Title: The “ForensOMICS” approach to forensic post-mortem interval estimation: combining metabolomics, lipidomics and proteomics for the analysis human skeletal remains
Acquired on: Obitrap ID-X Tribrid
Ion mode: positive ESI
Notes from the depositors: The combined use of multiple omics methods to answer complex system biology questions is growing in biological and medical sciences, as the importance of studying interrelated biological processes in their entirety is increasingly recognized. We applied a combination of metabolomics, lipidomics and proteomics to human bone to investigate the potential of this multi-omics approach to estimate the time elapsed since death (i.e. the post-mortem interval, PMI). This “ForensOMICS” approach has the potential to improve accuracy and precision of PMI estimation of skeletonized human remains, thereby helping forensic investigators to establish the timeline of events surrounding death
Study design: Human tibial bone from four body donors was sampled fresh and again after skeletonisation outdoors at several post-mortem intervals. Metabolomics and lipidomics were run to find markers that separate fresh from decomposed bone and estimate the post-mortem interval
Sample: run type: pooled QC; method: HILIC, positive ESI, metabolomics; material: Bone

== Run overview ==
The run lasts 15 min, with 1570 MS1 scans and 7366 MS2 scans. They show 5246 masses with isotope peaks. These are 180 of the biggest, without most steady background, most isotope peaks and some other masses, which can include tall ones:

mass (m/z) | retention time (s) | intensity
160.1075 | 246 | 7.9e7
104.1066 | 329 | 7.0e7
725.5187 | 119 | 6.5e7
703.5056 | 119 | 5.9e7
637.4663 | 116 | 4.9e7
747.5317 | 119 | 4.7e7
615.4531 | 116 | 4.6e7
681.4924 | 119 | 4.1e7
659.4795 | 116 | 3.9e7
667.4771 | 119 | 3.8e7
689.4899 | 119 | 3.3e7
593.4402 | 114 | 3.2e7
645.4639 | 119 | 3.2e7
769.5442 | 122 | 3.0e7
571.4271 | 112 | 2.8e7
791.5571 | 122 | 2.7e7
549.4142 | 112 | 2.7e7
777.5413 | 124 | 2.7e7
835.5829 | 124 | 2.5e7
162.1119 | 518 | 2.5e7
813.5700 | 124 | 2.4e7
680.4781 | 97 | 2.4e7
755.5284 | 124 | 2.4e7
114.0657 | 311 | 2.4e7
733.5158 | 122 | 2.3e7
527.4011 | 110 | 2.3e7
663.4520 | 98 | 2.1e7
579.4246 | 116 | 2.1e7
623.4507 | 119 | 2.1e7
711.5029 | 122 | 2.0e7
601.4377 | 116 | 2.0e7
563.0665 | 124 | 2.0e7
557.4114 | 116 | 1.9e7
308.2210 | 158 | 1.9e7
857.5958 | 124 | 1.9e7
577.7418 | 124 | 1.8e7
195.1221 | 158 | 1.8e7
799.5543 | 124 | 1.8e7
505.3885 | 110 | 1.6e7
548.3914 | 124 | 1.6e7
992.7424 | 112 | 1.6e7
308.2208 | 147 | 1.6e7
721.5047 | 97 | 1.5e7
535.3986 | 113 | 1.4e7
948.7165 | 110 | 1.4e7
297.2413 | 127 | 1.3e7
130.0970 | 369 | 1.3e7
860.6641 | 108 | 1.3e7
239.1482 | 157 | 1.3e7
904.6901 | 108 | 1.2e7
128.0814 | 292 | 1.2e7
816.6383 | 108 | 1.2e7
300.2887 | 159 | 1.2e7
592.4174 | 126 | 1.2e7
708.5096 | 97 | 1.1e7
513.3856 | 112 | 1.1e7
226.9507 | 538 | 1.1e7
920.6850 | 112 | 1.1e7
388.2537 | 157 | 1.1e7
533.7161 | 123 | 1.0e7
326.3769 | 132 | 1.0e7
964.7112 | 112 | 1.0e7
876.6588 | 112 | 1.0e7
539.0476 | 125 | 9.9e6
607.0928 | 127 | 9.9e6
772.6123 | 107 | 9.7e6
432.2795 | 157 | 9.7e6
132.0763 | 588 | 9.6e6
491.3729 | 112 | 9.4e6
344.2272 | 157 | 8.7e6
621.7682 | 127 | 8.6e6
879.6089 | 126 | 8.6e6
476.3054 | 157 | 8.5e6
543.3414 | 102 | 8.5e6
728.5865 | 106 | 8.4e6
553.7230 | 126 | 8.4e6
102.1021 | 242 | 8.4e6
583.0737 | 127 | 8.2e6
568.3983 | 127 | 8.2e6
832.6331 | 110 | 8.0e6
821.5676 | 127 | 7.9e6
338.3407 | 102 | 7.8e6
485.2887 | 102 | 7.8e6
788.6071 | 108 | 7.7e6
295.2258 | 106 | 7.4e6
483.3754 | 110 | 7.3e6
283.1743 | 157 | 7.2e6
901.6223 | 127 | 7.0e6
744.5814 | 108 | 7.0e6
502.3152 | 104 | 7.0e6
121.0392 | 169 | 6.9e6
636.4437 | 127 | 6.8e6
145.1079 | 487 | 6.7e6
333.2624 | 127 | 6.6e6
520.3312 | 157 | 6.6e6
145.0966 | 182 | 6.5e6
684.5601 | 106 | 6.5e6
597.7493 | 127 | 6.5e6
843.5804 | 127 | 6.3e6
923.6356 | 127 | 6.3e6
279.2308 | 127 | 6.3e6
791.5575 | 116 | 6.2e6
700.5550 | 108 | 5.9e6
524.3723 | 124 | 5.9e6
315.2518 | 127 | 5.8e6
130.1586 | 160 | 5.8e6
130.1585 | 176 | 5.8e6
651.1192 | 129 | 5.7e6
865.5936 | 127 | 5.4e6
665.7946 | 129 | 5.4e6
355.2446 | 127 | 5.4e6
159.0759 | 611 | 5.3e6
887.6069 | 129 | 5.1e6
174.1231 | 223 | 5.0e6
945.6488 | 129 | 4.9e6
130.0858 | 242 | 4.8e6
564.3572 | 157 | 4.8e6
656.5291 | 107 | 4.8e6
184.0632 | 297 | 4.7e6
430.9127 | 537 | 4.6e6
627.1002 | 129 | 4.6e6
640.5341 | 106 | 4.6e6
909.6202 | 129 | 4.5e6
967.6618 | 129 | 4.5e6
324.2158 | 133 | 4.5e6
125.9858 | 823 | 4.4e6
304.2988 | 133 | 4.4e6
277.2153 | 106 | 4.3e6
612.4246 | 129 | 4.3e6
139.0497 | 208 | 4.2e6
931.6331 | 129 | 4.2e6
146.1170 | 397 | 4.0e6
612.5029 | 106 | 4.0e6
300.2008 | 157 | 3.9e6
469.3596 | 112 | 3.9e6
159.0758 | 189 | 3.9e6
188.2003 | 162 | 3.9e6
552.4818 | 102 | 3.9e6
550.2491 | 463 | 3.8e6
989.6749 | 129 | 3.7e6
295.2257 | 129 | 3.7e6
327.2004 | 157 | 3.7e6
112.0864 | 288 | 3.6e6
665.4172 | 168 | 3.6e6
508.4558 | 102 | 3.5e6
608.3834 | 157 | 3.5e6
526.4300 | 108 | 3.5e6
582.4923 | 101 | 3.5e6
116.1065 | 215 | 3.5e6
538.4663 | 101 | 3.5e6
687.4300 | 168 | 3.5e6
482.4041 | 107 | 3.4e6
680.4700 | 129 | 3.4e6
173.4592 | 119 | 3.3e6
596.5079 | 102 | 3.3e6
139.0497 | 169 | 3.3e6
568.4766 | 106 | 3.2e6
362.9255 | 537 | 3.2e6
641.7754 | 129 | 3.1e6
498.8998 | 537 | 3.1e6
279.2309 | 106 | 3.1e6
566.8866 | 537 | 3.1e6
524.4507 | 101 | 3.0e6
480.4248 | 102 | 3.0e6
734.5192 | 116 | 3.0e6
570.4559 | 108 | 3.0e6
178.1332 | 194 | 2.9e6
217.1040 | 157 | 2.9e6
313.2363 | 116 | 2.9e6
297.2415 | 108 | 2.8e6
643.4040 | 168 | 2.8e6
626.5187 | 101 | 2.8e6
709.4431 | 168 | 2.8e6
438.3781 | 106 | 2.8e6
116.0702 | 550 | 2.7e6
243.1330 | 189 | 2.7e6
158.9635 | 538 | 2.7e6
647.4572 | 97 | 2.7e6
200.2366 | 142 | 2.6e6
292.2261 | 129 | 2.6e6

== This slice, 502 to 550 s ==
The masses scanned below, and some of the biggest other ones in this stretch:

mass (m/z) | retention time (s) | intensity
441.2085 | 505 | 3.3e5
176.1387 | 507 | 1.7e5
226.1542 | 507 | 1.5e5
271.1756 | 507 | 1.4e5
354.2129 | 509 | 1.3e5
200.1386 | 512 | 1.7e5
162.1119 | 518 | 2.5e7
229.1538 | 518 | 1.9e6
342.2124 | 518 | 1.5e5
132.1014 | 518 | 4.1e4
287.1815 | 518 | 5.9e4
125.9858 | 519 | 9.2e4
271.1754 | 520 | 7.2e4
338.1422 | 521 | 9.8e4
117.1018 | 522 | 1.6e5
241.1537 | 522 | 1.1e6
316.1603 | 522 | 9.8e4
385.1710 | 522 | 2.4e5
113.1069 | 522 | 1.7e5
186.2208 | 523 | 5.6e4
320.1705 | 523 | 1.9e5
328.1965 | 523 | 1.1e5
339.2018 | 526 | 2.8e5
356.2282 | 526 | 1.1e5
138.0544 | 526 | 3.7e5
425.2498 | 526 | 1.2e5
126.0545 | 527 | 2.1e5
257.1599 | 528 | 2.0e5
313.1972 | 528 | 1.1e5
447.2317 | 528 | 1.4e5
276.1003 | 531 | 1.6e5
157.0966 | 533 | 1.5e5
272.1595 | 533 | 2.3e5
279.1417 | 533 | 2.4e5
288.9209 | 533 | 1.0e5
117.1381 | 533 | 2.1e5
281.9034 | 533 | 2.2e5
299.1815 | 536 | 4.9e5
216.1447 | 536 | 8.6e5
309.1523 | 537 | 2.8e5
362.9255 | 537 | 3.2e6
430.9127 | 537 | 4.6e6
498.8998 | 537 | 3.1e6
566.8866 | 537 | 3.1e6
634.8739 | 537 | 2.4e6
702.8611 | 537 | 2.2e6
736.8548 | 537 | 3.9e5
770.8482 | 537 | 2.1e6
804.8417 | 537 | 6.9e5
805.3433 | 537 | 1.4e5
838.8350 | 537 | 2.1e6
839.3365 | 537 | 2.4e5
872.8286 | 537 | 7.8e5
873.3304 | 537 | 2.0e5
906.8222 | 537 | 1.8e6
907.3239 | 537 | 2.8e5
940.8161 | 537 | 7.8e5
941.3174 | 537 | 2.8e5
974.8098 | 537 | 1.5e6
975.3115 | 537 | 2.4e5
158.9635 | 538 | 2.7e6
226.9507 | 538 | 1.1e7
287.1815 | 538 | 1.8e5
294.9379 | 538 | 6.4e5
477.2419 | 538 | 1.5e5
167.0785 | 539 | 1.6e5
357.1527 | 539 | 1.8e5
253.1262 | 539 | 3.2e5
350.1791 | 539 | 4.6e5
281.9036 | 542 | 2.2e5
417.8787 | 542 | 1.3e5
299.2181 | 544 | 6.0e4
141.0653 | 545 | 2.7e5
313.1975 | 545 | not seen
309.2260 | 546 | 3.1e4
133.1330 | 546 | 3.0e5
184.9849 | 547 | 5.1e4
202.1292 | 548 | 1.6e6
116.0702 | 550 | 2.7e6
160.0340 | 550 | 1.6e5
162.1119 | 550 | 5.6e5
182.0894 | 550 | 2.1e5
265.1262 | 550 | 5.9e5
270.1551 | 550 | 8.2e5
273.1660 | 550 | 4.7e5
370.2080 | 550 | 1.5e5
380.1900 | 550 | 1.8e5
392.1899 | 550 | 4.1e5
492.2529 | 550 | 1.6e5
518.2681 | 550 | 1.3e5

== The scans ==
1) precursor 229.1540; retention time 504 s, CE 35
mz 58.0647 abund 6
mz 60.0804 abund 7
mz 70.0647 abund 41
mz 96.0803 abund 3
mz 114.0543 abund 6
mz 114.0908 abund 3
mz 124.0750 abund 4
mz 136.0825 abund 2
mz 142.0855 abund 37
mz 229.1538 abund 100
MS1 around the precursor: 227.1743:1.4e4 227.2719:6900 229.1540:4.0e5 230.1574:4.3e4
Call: [M]+ of C11H21N2O3; best candidate, uncertain: Tmap, CC(C(=O)N1CCCC1C(=O)[O-])[N+](C)(C)C.
Peak formulas, by exact mass: 58.0647 C3H8N+ loss of C8H13NO3 | 60.0804 C3H10N+ loss of C8H11NO3 | 70.0647 C4H8N+ loss of C7H13NO3 | 96.0803 C6H10N+ loss of C5H11NO3 | 114.0543 C5H8NO2+ loss of C6H13NO | 114.0908 C6H12NO+ loss of C5H9NO2 | 124.0750 C7H10NO+ loss of C4H11NO2 | 142.0855 C7H12NO2+ loss of C4H9NO | 229.1538 C11H21N2O3+ (precursor)
Candidates for C11H20N2O3 [M]+, with the chance of each: Tmap, CC(C(=O)N1CCCC1C(=O)[O-])[N+](C)(C)C 0.69 | not listed 0.31

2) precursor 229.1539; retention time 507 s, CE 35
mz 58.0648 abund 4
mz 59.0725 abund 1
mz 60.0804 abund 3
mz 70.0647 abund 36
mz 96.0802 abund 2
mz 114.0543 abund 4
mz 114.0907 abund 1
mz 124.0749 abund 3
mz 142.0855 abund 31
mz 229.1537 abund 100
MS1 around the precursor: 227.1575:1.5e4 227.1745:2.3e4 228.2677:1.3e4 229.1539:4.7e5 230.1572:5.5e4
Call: [M]+ of C11H21N2O3; best candidate, uncertain: Tmap, CC(C(=O)N1CCCC1C(=O)[O-])[N+](C)(C)C. Class: Carboxylic acids and derivatives.
Peak formulas, by exact mass: 58.0648 C3H8N+ loss of C8H13NO3 | 60.0804 C3H10N+ loss of C8H11NO3 | 70.0647 C4H8N+ loss of C7H13NO3 | 96.0802 C6H10N+ loss of C5H11NO3 | 114.0543 C5H8NO2+ loss of C6H13NO | 114.0907 C6H12NO+ loss of C5H9NO2 | 124.0749 C7H10NO+ loss of C4H11NO2 | 142.0855 C7H12NO2+ loss of C4H9NO | 229.1537 C11H21N2O3+ (precursor)
Candidates for C11H20N2O3 [M]+, with the chance of each: Tmap, CC(C(=O)N1CCCC1C(=O)[O-])[N+](C)(C)C 0.70 | not listed 0.30

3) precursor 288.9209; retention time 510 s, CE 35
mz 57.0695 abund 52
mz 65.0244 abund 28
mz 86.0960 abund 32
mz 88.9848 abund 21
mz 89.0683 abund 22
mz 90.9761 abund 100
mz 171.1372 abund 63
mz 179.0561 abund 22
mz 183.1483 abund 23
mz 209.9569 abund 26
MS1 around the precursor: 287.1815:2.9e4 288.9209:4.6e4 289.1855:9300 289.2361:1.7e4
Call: No annotation.

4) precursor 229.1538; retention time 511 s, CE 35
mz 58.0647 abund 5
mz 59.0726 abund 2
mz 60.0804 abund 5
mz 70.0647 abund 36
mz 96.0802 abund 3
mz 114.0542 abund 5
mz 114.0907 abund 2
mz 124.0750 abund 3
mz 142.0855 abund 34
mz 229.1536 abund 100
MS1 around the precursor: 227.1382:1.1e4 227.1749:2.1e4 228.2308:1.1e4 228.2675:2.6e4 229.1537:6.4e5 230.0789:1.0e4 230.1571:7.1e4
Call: [M]+ of C11H21N2O3; best candidate, uncertain: Tmap, CC(C(=O)N1CCCC1C(=O)[O-])[N+](C)(C)C.
Peak formulas, by exact mass: 58.0647 C3H8N+ loss of C8H13NO3 | 60.0804 C3H10N+ loss of C8H11NO3 | 70.0647 C4H8N+ loss of C7H13NO3 | 96.0802 C6H10N+ loss of C5H11NO3 | 114.0542 C5H8NO2+ loss of C6H13NO | 114.0907 C6H12NO+ loss of C5H9NO2 | 124.0750 C7H10NO+ loss of C4H11NO2 | 142.0855 C7H12NO2+ loss of C4H9NO | 229.1536 C11H21N2O3+ (precursor)
Candidates for C11H20N2O3 [M]+, with the chance of each: Tmap, CC(C(=O)N1CCCC1C(=O)[O-])[N+](C)(C)C 0.70 | not listed 0.30

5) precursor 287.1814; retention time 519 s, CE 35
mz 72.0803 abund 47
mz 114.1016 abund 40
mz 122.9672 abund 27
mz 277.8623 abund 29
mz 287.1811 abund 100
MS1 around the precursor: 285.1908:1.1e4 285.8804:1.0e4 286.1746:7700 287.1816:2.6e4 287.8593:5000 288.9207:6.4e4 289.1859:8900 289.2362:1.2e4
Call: Best ion formula, uncertain: C11H23N6O3+. This ion alone may not settle the call.
Peak formulas, by exact mass: 72.0803 C4H10N+ | 114.1016 C5H12N3+ loss of C6H11N3O3 | 287.1811 C11H23N6O3+ (precursor)

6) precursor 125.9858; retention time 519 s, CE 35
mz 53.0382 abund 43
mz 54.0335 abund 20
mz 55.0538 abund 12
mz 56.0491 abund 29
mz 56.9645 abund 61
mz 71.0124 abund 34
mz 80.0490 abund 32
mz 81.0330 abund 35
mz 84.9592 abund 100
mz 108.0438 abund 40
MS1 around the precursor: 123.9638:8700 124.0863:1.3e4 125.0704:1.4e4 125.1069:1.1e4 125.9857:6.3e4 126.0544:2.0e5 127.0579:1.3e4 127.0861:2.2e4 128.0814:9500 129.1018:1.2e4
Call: Not annotated. The spectrum may be mixed.

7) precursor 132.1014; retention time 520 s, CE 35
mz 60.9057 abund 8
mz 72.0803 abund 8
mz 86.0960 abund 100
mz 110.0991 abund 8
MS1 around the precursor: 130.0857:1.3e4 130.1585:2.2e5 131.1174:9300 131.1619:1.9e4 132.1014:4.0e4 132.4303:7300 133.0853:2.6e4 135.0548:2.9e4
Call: Ion C6H14NO2+, likely [M+H]+ of C6H13NO2; structure open.
Peak formulas, by exact mass: 72.0803 C4H10N+ loss of C2H4O2 | 86.0960 C5H12N+ loss of CH2O2

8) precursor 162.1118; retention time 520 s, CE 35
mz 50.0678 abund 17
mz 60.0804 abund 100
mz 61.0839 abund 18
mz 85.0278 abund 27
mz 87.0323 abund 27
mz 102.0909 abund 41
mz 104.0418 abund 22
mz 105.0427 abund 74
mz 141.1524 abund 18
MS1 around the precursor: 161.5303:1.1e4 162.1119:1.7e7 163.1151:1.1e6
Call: Composition C7H16NO3+; not identified further.

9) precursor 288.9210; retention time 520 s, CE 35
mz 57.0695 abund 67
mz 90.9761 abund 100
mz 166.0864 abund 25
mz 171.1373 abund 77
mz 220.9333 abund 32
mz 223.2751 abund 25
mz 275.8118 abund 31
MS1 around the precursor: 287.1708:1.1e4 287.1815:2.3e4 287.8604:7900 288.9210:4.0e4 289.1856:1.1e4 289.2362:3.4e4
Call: Not annotated. The spectrum may be mixed.

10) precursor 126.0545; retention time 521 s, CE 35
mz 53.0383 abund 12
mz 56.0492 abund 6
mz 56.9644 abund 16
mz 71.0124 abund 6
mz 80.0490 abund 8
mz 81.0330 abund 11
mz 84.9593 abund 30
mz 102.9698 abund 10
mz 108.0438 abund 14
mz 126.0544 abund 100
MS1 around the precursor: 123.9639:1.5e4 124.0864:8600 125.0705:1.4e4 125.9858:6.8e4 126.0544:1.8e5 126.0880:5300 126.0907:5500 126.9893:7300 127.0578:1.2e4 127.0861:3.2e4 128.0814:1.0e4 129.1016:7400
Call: Ion C6H8NO2+, likely [M+H]+ of C6H7NO2; structure open.
Peak formulas, by exact mass: 53.0383 C4H5+ loss of C2H3NO2 | 56.0492 C3H6N+ loss of C3H2O2 | 71.0124 C3H3O2+ loss of C3H5N | 80.0490 C5H6N+ loss of CH2O2 | 81.0330 C5H5O+ loss of CH3NO | 108.0438 C6H6NO+ loss of H2O | 126.0544 C6H8NO2+ (precursor)
Candidates for C6H7NO2 [M+H]+, with the chance of each: 7-methyl-4H-1,4-oxazepin-5-one, CC1=CC(=O)NC=CO1 0.07 | 2-methyl-4H-1,4-oxazepin-5-one, CC1=CNC(=O)C=CO1 0.06 | Cc1occc(=O)c1N (in silico) 0.04 | 2-methyl-1,4-oxazepin-6-ol, CC1=CN=CC(O)=CO1 0.03 | Cc1c(N)occc1=O (in silico) 0.03 | not listed 0.77

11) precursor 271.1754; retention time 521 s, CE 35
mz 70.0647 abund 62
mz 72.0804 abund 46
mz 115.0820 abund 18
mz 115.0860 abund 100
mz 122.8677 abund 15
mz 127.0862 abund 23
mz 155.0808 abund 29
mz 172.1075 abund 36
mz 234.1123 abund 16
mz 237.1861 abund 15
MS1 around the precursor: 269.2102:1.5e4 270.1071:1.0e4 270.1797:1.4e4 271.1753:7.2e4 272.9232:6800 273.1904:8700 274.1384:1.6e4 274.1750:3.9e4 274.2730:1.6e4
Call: Best ion formula, uncertain: C12H23N4O3+.
Peak formulas, by exact mass: 70.0647 C4H8N+ | 72.0804 C4H10N+ loss of C8H13N3O3 | 115.0860 C5H11N2O+ loss of C7H12N2O2 | 127.0862 C6H11N2O+ loss of C6H12N2O2 | 155.0808 C7H11N2O2+ loss of C5H12N2O | 172.1075 C7H14N3O2+ loss of C5H9NO
Candidates for C12H22N4O3 [M+H]+, with the chance of each: CC(C)C(N)C(=O)N1CCCC1C(=O)NCC(N)=O (in silico) 0.12 | CC(C)C(N)C(=O)NCC(=O)N1CCCC1C(N)=O (in silico) 0.04 | not listed 0.84

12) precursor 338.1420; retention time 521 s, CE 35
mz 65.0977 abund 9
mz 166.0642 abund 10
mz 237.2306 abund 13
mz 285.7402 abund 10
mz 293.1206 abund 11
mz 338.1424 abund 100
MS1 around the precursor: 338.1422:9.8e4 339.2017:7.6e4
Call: Composition C12H21N5NaO5+; not identified further. This scan alone may not settle the call.

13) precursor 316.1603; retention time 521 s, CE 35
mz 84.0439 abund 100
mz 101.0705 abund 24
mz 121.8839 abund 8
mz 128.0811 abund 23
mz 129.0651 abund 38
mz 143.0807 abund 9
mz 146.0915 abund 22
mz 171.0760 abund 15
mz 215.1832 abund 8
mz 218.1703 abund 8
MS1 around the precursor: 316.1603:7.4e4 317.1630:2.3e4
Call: Likely N2-Acetyl-glutaminyl-glutamamide, CC(=O)NC(CCC(N)=O)C(=O)NC(CCC(N)=O)C(N)=O or a close isomer (C12H21N5O5, [M+H]+).
Peak formulas, by exact mass: 84.0439 C4H6NO+ | 101.0705 C4H9N2O+ | 128.0811 C5H10N3O+ loss of C7H12N2O4 | 129.0651 C5H9N2O2+ loss of C7H13N3O3 | 143.0807 C6H11N2O2+ loss of C6H11N3O3 | 146.0915 C5H12N3O2+ loss of C7H10N2O3 | 171.0760 C7H11N2O3+ loss of C5H11N3O2

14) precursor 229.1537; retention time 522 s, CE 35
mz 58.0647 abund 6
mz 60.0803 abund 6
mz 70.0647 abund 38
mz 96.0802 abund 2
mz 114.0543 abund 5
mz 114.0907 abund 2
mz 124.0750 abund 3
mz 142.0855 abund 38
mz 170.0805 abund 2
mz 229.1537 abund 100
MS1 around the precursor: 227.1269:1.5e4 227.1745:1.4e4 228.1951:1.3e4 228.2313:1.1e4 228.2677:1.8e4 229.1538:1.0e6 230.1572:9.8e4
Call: Likely Tmap, CC(C(=O)N1CCCC1C(=O)[O-])[N+](C)(C)C (C11H21N2O3, [M]+).
Peak formulas, by exact mass: 58.0647 C3H8N+ loss of C8H13NO3 | 60.0803 C3H10N+ protonated trimethylamine | 70.0647 C4H8N+ pyrrolinium (proline/pyrrolidine immonium) | 96.0802 C6H10N+ loss of C5H11NO3 | 114.0543 C5H8NO2+ loss of C6H13NO | 114.0907 C6H12NO+ loss of C5H9NO2 | 124.0750 C7H10NO+ loss of C4H11NO2 | 142.0855 C7H12NO2+ loss of C4H9NO | 170.0805 C8H12NO3+ loss of C3H9N | 229.1537 C11H21N2O3+ (precursor)
Candidates for C11H20N2O3 [M]+, with the chance of each: Tmap, CC(C(=O)N1CCCC1C(=O)[O-])[N+](C)(C)C 0.70 | not listed 0.30

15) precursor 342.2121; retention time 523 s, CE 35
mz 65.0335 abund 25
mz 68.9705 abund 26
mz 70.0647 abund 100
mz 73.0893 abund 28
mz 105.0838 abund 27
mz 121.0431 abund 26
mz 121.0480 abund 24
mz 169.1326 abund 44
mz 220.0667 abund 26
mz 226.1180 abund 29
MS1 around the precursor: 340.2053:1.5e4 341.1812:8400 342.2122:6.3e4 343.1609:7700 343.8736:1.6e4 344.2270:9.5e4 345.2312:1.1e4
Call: Ion C15H28N5O4+, likely [M+H]+ of C15H27N5O4; structure open. This scan alone may not settle the call.
Peak formulas, by exact mass: 70.0647 C4H8N+ | 121.0480 C4H9O4+ | 169.1326 C9H17N2O+ loss of C6H11N3O3 | 226.1180 C10H16N3O3+ loss of C5H12N2O

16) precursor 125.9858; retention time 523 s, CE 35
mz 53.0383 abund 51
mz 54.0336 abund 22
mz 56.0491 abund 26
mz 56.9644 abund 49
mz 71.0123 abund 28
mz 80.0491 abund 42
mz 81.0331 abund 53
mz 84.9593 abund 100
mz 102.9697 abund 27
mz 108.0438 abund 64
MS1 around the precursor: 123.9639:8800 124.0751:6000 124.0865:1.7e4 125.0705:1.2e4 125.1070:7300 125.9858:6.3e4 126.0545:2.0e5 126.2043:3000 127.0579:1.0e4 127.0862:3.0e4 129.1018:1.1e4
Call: Unknown. The spectrum may be mixed.

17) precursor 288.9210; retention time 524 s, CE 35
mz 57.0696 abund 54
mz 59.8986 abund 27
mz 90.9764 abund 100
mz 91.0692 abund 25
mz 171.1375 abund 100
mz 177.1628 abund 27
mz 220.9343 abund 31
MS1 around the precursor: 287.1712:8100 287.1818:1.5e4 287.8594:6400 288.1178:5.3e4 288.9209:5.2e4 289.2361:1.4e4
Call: Not annotated.

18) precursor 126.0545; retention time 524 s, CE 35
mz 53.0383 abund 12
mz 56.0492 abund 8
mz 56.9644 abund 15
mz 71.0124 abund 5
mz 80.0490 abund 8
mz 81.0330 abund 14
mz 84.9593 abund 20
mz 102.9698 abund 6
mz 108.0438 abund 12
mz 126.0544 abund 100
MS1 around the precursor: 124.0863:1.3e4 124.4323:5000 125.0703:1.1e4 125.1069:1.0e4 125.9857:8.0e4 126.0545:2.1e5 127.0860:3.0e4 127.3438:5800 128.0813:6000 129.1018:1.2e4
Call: Composition C6H8NO2+; not identified further. Possibly formed in the source.
Peak formulas, by exact mass: 53.0383 C4H5+ loss of C2H3NO2 | 56.0492 C3H6N+ loss of C3H2O2 | 71.0124 C3H3O2+ loss of C3H5N | 80.0490 C5H6N+ loss of CH2O2 | 81.0330 C5H5O+ loss of CH3NO | 108.0438 C6H6NO+ loss of H2O | 126.0544 C6H8NO2+ (precursor)

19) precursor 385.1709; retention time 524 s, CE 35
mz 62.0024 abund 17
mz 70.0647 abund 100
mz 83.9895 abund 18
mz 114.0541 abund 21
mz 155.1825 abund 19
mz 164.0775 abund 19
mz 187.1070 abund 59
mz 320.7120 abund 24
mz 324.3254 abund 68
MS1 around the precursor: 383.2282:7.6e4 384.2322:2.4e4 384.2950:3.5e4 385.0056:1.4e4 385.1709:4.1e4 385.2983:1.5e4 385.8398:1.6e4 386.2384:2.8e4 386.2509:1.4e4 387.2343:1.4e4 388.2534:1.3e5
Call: Unknown.

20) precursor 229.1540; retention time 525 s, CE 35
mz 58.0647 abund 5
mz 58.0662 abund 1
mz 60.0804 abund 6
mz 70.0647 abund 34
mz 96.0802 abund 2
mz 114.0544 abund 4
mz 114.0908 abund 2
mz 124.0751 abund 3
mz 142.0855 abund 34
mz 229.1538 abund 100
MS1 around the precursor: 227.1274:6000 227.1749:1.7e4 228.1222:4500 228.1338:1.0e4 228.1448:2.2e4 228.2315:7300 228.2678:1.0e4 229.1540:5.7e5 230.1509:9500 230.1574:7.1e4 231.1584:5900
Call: Likely Tmap, CC(C(=O)N1CCCC1C(=O)[O-])[N+](C)(C)C (C11H21N2O3, [M]+).
Peak formulas, by exact mass: 58.0647 C3H8N+ loss of C8H13NO3 | 60.0804 C3H10N+ protonated trimethylamine | 70.0647 C4H8N+ pyrrolinium (proline/pyrrolidine immonium) | 96.0802 C6H10N+ loss of C5H11NO3 | 114.0544 C5H8NO2+ loss of C6H13NO | 114.0908 C6H12NO+ loss of C5H9NO2 | 124.0751 C7H10NO+ loss of C4H11NO2 | 142.0855 C7H12NO2+ loss of C4H9NO | 229.1538 C11H21N2O3+ (precursor)
Candidates for C11H20N2O3 [M]+, with the chance of each: Tmap, CC(C(=O)N1CCCC1C(=O)[O-])[N+](C)(C)C 0.70 | not listed 0.30

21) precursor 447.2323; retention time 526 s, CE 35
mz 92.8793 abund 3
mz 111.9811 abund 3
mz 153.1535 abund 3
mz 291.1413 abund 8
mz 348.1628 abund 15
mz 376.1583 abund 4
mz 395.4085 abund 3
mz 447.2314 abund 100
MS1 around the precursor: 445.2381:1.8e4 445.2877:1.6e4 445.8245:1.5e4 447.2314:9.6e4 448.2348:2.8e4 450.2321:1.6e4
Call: Ion C19H32N6NaO5+, likely [M+Na]+ of C19H32N6O5; structure open. This ion alone may not settle the call.
Peak formulas, by exact mass: 291.1413 C12H20N4NaO3+ loss of C7H12N2O2 | 348.1628 C14H23N5NaO4+ loss of C5H9NO | 376.1583 C15H23N5NaO5+ loss of C4H9N | 447.2314 C19H32N6NaO5+ (precursor)

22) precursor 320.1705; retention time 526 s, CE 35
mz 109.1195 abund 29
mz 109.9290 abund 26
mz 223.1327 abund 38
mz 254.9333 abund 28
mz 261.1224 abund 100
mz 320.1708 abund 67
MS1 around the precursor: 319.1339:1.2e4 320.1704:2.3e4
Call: Composition C15H22N5O3+; not identified further. This scan alone may not settle the call.

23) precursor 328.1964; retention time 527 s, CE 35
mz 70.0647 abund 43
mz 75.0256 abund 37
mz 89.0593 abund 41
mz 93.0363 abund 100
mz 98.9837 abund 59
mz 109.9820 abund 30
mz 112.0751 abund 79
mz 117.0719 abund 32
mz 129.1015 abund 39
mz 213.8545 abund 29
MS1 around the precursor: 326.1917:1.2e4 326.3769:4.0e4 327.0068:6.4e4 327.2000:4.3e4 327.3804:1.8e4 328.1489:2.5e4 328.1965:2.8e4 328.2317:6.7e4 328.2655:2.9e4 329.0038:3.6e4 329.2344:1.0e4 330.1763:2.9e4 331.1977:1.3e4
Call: Best ion formula, uncertain: C14H26N5O4+. This scan alone may not settle the call. Some main peaks are unassigned, so the spectrum may be mixed. The spectrum may be mixed.

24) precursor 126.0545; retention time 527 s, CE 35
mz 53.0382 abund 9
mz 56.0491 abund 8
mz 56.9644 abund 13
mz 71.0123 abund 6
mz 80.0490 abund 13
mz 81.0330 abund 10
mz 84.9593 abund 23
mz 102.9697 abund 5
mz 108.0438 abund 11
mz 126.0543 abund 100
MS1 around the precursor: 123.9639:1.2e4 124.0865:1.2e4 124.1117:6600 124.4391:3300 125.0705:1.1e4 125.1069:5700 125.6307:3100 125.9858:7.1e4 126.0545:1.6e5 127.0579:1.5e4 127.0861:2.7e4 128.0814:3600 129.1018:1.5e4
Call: Composition C6H8NO2+; not identified further. Possibly formed in the source.
Peak formulas, by exact mass: 53.0382 C4H5+ loss of C2H3NO2 | 56.0491 C3H6N+ loss of C3H2O2 | 71.0123 C3H3O2+ loss of C3H5N | 80.0490 C5H6N+ loss of CH2O2 | 81.0330 C5H5O+ loss of CH3NO | 108.0438 C6H6NO+ loss of H2O | 126.0543 C6H8NO2+ (precursor)

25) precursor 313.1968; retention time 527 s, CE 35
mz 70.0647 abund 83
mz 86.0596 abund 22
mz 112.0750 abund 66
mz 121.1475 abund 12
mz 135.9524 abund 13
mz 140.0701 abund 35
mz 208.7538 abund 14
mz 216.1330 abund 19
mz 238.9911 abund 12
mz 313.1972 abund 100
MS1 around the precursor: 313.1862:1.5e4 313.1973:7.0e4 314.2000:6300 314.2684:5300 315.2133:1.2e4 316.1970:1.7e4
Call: Not annotated.

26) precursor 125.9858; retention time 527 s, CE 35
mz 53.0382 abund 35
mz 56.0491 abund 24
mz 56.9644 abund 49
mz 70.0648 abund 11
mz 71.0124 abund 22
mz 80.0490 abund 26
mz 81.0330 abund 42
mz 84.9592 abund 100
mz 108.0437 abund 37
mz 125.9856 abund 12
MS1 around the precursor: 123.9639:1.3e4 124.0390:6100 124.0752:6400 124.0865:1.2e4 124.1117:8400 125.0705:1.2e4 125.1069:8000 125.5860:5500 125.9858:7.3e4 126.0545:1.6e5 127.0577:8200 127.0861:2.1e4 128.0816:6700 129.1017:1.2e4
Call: No annotation. The spectrum may be mixed.

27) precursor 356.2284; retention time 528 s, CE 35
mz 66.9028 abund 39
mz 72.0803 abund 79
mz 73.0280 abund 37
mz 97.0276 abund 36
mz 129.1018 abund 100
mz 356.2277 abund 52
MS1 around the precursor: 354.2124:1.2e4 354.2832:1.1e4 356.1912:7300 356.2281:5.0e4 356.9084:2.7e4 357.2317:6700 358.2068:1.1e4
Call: Best ion formula, uncertain: C16H30N5O4+. This ion alone may not settle the call.
Peak formulas, by exact mass: 72.0803 C4H10N+ | 73.0280 C3H5O2+ | 97.0276 C5H5O2+ | 129.1018 C6H13N2O+ | 356.2277 C16H30N5O4+ (precursor)

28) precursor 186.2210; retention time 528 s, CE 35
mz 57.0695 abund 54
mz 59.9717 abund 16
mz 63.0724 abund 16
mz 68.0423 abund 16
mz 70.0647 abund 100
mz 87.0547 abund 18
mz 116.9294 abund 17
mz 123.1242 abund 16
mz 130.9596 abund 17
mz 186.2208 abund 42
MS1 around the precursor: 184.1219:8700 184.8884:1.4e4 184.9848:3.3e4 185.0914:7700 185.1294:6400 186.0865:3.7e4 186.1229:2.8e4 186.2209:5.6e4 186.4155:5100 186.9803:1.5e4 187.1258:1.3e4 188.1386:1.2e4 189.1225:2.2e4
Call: Composition C12H28N+; not identified further. The spectrum may be mixed.

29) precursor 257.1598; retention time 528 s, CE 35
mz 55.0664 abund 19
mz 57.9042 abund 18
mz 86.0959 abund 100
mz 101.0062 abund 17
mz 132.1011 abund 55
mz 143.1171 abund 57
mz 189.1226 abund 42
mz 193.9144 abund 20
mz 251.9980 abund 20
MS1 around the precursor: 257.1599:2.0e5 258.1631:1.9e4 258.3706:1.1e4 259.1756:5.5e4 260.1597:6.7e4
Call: Ion C11H21N4O3+, likely [M+H]+ of C11H20N4O3; structure open. This scan alone may not settle the call.
Peak formulas, by exact mass: 86.0959 C5H12N+ loss of C6H9N3O3 | 132.1011 C6H14NO2+ loss of C5H7N3O | 143.1171 C7H15N2O+ loss of C4H6N2O2 | 189.1226 C8H17N2O3+ loss of C3H4N2

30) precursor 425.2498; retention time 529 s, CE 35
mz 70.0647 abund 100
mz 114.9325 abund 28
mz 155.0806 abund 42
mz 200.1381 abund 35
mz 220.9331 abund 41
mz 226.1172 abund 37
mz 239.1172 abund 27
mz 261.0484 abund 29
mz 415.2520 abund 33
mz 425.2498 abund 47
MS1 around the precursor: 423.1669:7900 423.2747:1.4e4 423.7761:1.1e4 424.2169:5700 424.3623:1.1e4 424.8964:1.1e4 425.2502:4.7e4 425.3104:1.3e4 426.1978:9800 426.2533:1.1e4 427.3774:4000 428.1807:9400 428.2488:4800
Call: Elutes with scan 21, and the two masses fit one molecule, C19H32N6O5, as [M+Na]+ there and [M+H]+ here. So this ion is probably C19H33N6O5+.

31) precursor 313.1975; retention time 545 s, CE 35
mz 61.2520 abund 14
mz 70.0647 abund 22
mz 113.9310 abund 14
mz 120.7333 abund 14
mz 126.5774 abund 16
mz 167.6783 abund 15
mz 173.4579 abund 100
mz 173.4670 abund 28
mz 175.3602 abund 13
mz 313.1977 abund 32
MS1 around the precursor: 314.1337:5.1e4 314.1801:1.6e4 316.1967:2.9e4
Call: Composition C13H25N6O3+; not identified further. This scan alone may not settle the call. Some main peaks are unassigned, so the spectrum may be mixed.

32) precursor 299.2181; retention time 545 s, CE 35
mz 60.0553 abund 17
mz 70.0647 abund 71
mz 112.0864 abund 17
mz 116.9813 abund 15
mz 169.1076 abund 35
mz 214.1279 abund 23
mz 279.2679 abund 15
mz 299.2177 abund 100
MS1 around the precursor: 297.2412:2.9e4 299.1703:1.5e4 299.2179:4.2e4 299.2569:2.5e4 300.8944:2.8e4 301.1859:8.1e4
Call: Ion C13H27N6O2+, likely [M+H]+ of C13H26N6O2; structure open.
Peak formulas, by exact mass: 70.0647 C4H8N+ | 112.0864 C5H10N3+ loss of C8H17N3O2 | 169.1076 C7H13N4O+ loss of C6H14N2O | 214.1279 C8H16N5O2+ loss of C5H11N | 299.2177 C13H27N6O2+ (precursor)
Candidates for C13H26N6O2 [M+H]+, with the chance of each: NC(N)=NCCCC(N)C(=O)NCC(=O)N1CCCCC1 (in silico) 0.09 | NC(N)=NCCCC(N)C(=O)NCC(=O)NC1CCCC1 (in silico) 0.06 | not listed 0.85

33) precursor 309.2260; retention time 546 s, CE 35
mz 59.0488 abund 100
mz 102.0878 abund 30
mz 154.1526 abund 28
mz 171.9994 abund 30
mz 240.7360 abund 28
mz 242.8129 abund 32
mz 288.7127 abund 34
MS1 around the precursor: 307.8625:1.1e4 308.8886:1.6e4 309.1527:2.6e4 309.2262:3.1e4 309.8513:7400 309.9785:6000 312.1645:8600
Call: Best ion formula, uncertain: C15H33O6+. This scan alone may not settle the call. The spectrum may be mixed.

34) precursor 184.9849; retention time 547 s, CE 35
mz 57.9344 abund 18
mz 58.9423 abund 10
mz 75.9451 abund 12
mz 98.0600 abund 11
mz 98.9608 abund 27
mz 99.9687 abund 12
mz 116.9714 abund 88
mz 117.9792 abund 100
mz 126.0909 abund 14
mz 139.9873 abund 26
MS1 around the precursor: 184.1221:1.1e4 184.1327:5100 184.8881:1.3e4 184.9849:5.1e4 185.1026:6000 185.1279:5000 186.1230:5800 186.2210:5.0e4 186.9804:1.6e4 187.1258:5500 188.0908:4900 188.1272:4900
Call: Reads as inorganic or metal-containing ion.

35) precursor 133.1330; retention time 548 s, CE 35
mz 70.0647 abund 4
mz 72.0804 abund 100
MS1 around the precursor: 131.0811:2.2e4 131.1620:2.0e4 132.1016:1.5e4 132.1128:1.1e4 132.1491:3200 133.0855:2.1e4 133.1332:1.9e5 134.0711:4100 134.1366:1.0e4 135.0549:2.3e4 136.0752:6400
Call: Ion C6H17N2O+, likely [M+H]+ of C6H16N2O; structure open.
Peak formulas, by exact mass: 72.0804 C4H10N+ loss of C2H7NO
Candidates for C6H16N2O [M+H]+, with the chance of each: 2-(dimethylamino)-N,N-dimethylethanamine oxide, CN(C)CC[N+](C)(C)[O-] (in silico) 0.06 | 2-[2-(dimethylamino)ethoxy]ethanamine, CN(C)CCOCCN 0.05 | not listed 0.89

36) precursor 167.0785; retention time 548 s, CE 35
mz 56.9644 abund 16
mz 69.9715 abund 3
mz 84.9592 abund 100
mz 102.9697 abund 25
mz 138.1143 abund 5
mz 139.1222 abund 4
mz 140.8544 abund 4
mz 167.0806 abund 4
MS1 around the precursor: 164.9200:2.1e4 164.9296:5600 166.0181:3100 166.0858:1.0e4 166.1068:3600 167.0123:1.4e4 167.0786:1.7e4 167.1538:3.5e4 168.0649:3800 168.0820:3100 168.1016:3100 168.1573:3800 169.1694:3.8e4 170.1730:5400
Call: Reads as inorganic or metal-containing ion. The spectrum may be mixed.

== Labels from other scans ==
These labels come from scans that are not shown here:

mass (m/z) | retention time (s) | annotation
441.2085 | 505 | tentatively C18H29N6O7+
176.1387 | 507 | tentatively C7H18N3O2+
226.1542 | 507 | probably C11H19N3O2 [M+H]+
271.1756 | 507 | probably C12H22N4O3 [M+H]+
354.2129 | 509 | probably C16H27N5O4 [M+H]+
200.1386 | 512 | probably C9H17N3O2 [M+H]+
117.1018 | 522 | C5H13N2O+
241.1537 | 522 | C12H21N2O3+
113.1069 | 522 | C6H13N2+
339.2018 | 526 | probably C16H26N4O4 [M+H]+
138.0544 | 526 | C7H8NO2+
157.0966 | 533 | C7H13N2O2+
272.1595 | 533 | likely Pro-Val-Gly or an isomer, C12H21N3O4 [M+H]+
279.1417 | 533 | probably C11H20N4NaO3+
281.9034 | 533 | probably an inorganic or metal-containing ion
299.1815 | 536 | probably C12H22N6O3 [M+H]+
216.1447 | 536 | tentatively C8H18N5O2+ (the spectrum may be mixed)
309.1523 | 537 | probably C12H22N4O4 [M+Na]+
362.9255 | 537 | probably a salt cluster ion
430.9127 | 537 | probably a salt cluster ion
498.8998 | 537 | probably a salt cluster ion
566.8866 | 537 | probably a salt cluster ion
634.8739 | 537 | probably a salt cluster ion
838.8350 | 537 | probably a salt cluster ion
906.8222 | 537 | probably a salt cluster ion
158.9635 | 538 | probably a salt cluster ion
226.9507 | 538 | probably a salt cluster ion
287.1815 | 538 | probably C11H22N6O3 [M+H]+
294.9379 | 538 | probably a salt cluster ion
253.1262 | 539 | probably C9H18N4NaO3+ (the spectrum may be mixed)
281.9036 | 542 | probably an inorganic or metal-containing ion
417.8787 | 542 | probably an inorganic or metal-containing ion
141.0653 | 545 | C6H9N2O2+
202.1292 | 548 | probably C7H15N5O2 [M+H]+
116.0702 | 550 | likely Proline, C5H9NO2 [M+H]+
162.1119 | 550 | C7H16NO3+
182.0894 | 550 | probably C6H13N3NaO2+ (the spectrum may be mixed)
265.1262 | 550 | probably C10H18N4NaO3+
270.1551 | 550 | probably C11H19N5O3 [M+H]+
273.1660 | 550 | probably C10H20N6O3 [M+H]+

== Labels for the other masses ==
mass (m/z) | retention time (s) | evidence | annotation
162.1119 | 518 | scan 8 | probably C7H16NO3+
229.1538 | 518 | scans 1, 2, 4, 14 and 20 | likely Tmap, C11H21N2O3 [M]+
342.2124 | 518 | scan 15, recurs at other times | probably C15H27N5O4 [M+H]+ (perhaps background, or a peak's tail)
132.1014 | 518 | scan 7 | probably C6H13NO2 [M+H]+
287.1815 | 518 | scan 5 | tentatively C11H23N6O3+
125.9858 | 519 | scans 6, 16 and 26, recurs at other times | unassigned (perhaps background, or a peak's tail)
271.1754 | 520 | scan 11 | tentatively C12H23N4O3+
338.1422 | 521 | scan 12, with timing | probably [M+Na]+ of the molecule that gives 316.1603 (likely N2-Acetyl-glutaminyl-glutamamide or an isomer)
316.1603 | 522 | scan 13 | likely N2-Acetyl-glutaminyl-glutamamide or an isomer, C12H21N5O5 [M+H]+
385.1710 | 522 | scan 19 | unassigned
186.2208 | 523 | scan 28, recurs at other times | probably C12H28N+ (the spectrum may be mixed) (perhaps background, or a peak's tail)
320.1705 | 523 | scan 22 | probably C15H22N5O3+
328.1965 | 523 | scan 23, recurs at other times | tentatively C14H26N5O4+ (the spectrum may be mixed) (perhaps background, or a peak's tail)
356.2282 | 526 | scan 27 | tentatively C16H30N5O4+
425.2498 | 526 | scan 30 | probably C19H33N6O5+
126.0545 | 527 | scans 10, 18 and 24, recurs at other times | probably C6H7NO2 [M+H]+ (perhaps background, or a peak's tail)
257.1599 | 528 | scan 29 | probably C11H20N4O3 [M+H]+
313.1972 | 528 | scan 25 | unassigned
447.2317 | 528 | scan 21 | probably C19H32N6O5 [M+Na]+
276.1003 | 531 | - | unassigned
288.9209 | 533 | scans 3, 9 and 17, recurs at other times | unassigned (perhaps background, or a peak's tail)
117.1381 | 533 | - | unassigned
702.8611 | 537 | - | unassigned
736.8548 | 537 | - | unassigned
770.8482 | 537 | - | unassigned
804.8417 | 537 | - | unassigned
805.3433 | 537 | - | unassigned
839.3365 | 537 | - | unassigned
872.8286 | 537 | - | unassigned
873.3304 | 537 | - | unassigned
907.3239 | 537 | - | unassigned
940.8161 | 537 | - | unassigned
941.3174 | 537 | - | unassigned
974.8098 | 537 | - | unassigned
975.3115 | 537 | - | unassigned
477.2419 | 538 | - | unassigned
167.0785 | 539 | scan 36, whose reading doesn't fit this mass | unassigned
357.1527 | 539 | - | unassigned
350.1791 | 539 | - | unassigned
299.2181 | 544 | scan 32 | probably C13H26N6O2 [M+H]+
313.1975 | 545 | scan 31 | probably C13H25N6O3+ (the spectrum may be mixed) (not in the survey scan, so doubtful)
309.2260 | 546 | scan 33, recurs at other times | tentatively C15H33O6+ (the spectrum may be mixed) (perhaps background, or a peak's tail)
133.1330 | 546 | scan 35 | probably C6H16N2O [M+H]+
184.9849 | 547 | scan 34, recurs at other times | probably an inorganic or metal-containing ion (perhaps background, or a peak's tail)
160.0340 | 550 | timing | probably [M+2Na-H]+ of the molecule that gives 116.0702 (likely Proline)
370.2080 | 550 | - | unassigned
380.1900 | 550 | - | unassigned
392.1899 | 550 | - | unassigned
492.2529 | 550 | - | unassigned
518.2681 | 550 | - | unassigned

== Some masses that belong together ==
- At 522 s, 2 masses probably come from one molecule, likely N2-Acetyl-glutaminyl-glutamamide or an isomer (C12H21N5O5): 316.1603 [M+H]+ and 338.1422 [M+Na]+.
- At 550 s, 2 masses probably come from one molecule, likely Proline (C5H9NO2): 116.0702 [M+H]+ and 160.0340 [M+2Na-H]+.